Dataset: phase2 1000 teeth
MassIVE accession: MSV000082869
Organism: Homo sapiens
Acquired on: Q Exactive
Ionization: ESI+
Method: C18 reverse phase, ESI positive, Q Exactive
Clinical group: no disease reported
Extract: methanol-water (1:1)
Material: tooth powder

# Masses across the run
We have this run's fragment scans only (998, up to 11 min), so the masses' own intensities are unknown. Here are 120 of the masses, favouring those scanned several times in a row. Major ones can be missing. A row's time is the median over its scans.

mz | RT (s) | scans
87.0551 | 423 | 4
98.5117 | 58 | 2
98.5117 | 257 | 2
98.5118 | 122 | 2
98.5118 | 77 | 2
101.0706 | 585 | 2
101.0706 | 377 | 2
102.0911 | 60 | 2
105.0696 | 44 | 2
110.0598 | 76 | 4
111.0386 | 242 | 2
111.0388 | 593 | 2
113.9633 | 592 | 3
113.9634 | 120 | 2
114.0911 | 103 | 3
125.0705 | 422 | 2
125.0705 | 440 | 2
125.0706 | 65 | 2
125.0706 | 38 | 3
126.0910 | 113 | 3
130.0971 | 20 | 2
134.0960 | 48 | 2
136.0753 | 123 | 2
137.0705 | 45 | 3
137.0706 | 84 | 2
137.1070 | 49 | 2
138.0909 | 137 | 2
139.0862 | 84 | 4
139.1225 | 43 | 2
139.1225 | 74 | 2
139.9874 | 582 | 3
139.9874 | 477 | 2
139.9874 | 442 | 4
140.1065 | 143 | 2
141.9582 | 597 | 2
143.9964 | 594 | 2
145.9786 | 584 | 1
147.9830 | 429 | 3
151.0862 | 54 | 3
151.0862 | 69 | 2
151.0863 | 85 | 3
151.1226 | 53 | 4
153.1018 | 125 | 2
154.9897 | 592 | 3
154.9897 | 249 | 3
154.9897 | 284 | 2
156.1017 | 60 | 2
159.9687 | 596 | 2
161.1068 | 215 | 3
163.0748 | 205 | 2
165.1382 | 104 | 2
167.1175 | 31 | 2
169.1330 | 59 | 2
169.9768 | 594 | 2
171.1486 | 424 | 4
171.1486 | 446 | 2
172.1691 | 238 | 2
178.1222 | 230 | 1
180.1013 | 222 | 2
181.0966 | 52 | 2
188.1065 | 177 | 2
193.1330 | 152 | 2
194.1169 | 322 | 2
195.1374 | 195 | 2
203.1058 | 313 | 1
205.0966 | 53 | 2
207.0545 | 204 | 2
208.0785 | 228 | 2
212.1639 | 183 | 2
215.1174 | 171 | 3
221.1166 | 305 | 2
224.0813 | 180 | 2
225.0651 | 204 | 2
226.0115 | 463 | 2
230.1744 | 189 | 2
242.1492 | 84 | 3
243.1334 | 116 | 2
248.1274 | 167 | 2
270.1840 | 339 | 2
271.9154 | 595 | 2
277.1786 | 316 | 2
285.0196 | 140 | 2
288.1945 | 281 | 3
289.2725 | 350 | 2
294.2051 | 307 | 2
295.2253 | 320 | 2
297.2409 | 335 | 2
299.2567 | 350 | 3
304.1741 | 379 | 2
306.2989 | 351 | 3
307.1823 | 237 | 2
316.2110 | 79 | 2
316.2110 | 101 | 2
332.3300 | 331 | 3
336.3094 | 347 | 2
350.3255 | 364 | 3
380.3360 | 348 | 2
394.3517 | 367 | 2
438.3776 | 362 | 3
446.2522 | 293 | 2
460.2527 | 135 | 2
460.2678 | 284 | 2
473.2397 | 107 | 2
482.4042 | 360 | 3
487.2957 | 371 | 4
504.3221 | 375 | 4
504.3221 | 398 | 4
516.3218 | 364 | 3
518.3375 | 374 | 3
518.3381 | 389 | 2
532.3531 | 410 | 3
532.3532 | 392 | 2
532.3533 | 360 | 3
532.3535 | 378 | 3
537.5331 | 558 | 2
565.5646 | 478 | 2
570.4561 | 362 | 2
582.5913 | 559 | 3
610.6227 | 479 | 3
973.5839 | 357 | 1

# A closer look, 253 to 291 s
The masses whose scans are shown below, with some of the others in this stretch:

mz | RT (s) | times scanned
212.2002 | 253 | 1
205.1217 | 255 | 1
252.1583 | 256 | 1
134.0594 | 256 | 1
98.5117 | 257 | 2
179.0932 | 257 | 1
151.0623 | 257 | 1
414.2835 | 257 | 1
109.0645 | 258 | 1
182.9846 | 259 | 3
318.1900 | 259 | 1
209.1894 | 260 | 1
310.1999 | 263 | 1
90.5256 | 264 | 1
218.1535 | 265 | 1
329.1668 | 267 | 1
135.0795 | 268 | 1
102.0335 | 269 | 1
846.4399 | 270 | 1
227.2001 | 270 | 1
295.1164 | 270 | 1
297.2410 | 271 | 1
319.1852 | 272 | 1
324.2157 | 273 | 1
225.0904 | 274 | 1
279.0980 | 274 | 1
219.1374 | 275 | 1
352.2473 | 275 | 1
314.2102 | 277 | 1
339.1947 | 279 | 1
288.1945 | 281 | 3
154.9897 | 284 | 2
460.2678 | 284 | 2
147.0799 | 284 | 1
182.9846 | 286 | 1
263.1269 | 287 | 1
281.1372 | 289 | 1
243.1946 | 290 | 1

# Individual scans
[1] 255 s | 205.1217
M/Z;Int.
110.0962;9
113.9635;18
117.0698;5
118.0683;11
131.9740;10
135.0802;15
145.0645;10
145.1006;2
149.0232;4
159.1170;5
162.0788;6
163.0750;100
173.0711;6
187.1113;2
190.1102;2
Composition C13H17O2+; not identified further. (p = 0.99)

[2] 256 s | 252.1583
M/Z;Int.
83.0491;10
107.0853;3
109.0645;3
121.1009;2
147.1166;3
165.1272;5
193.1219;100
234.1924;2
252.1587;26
Composition C14H22NO3+; not identified further. (p = 0.99)

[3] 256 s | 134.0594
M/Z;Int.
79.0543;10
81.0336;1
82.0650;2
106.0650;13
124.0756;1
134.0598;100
Composition C8H8NO+; not identified further. (p = 0.99)

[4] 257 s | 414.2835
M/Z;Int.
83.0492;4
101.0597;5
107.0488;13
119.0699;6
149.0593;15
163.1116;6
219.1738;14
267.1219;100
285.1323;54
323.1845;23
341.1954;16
Composition C22H40NO6+; not identified further. Some main peaks are unassigned, so the spectrum may be mixed.

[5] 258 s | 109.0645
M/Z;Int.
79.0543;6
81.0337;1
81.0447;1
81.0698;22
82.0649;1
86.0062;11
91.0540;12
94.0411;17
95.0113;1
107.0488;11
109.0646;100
Composition C7H9O+; not identified further. (p = 1.00) Class: Phenols.

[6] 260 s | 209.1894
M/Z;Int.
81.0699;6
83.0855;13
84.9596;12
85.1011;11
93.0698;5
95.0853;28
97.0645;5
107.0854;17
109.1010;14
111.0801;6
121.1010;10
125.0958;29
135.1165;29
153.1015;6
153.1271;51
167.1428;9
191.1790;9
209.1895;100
Composition C14H25O+; not identified further. (p = 1.00)

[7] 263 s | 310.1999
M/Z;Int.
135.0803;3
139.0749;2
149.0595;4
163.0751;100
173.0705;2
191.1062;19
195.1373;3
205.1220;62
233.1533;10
Best ion formula, uncertain: C17H28NO4+. Another ion of the same compound would help confirm this. (p = 0.56)

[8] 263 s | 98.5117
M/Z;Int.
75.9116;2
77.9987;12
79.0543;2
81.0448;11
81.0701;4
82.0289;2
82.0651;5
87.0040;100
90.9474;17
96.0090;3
Unassigned.

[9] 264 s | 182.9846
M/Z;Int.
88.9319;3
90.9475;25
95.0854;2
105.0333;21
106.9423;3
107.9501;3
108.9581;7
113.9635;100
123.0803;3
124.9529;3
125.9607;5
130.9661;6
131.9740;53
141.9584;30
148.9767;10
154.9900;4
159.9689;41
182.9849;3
Likely inorganic or metal-containing ion. (p = 0.80)

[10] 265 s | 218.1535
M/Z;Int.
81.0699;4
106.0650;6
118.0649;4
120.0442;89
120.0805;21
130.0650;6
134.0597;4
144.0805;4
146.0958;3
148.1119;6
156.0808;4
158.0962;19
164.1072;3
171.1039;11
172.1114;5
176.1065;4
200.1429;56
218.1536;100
C14H20NO+; most likely C14H19NO as [M+H]+. No structure assigned. (p = 0.75)

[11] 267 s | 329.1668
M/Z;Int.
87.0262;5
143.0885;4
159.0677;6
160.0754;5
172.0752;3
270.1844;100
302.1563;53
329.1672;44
C19H25N2OS+; most likely C19H24N2OS as [M+H]+. No structure assigned. (p = 0.91) Class: Quinolines and derivatives.

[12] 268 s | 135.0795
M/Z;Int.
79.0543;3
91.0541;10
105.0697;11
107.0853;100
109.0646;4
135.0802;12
Neutral losses: CO to 107.0853, CH2O to 105.0697. C9H11O+; most likely C9H10O as [M+H]+. No structure assigned. (p = 0.88). Class: Benzene and substituted derivatives.
Chance of each structure for C9H10O [M+H]+:
- 3,4-Dimethylbenzaldehyde, Cc1ccc(C=O)cc1C, p=15%
- 2,4-Dimethylbenzaldehyde, Cc1ccc(C=O)c(C)c1, p=7%
- 3,5-Dimethylbenzaldehyde, Cc1cc(C)cc(C=O)c1, p=4%
- something else, p=74%

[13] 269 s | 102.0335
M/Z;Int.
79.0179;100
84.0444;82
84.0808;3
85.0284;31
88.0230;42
Unassigned.

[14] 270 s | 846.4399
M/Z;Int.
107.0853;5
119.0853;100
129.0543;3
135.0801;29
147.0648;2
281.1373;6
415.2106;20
Best ion formula, uncertain: C48H64NO12+. Another ion of the same compound would help confirm this. (p = 0.66)

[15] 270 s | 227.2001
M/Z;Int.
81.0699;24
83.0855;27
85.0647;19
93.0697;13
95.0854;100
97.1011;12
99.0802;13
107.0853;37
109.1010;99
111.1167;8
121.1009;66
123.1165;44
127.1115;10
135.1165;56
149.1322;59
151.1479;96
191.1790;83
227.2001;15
Composition C14H27O2+; not identified further. (p = 1.00)

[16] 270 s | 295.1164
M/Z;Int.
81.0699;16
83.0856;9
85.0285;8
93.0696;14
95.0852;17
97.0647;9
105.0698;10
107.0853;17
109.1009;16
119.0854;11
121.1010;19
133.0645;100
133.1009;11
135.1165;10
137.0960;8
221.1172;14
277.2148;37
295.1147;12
Composition C15H19O6+; not identified further. (p = 0.94)

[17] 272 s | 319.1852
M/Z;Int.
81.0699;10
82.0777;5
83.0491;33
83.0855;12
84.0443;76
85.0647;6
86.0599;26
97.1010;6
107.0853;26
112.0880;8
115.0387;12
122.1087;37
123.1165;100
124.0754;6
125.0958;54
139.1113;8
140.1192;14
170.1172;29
Best ion formula, uncertain: C17H28NaO4+. Another ion of the same compound would help confirm this. (p = 0.53)

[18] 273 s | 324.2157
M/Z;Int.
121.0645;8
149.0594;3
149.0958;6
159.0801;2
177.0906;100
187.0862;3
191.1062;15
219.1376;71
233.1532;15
Composition C18H30NO4+; not identified further. (p = 0.99)

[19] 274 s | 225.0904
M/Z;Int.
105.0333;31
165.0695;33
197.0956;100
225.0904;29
Composition C15H13O2+; not identified further. (p = 1.00)

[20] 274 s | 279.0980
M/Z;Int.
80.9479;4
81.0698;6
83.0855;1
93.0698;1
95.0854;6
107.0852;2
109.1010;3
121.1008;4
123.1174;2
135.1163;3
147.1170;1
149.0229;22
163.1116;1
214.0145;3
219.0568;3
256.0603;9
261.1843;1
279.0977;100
Small ions: 135.1163 C10H15+, 121.1008 C9H13+, 109.1010 C8H13+, 95.0854 C7H11+, 81.0698 C6H9+.

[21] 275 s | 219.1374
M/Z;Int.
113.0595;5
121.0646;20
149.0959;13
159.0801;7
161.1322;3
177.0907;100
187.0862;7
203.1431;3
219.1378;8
Composition C14H19O2+; not identified further. (p = 1.00)

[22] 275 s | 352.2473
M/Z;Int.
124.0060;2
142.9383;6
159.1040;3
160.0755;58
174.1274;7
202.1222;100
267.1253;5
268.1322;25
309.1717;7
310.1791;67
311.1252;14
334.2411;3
Best ion formula, uncertain: C20H34NO4+. A better scan would help confirm this. Some main peaks are unassigned, so the spectrum may be mixed.

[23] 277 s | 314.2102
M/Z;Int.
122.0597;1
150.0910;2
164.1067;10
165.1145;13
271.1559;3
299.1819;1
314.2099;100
Best ion formula, uncertain: C20H28NO2+. (p = 0.66).
Chance of each structure for C20H27NO2 [M+H]+:
- Cc1cc(O)c(C(C)C)cc1Nc1cc(C(C)C)c(O)cc1C (in silico), p=14%
- something else, p=86%

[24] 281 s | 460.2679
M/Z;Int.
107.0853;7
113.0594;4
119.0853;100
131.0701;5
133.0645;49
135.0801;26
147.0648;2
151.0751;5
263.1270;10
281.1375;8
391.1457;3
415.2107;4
C26H38NO6+; most likely C26H34O6 as [M+NH4]+. No structure assigned. A better scan would help confirm this. (p = 0.76)

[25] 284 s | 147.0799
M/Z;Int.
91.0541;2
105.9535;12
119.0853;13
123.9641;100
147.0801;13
Neutral losses: CO to 119.0853. Best ion formula, uncertain: C10H11O+. Some main peaks are unassigned, so the spectrum may be mixed.

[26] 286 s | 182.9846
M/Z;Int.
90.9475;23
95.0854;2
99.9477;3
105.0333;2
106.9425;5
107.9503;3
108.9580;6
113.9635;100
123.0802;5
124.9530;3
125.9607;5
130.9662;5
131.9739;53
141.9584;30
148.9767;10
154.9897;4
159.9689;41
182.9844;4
Likely inorganic or metal-containing ion. (p = 0.80)

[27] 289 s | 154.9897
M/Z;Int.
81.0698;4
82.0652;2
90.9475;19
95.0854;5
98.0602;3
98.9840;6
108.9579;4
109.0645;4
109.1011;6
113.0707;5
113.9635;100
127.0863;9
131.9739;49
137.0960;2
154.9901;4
Likely inorganic or metal-containing ion. (p = 0.80)

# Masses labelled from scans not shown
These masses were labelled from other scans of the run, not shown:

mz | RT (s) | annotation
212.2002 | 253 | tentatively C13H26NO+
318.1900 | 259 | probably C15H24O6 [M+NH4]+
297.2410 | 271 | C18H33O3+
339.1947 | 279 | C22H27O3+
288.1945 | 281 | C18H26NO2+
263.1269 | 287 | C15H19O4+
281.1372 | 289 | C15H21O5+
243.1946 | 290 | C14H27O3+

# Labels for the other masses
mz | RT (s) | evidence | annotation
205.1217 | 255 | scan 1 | C13H17O2+
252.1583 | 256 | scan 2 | C14H22NO3+
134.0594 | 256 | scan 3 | C8H8NO+
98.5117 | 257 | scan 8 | unknown
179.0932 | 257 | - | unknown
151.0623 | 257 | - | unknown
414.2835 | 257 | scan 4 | probably C22H40NO6+ (the spectrum may be mixed)
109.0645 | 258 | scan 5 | C7H9O+
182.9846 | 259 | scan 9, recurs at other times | probably an inorganic or metal-containing ion (perhaps background, or a peak's tail)
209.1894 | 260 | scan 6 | C14H25O+
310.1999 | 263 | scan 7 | tentatively C17H28NO4+
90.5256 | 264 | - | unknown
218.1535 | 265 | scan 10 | probably C14H19NO [M+H]+
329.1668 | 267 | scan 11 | probably C19H24N2OS [M+H]+
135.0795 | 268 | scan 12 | probably C9H10O [M+H]+
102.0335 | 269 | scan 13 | unknown
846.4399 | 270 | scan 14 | tentatively C48H64NO12+
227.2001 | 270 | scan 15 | C14H27O2+
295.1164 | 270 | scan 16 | C15H19O6+
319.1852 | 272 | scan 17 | tentatively C17H28NaO4+
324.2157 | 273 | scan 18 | C18H30NO4+
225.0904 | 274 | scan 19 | C15H13O2+
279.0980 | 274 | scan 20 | unknown
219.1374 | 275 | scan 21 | C14H19O2+
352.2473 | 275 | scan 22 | tentatively C20H34NO4+ (the spectrum may be mixed)
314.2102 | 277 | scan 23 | tentatively C20H28NO2+
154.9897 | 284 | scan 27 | probably an inorganic or metal-containing ion
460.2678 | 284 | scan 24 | probably C26H34O6 [M+NH4]+
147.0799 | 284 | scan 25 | tentatively C10H11O+ (the spectrum may be mixed)
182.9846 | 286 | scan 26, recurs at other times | probably an inorganic or metal-containing ion (perhaps background, or a peak's tail)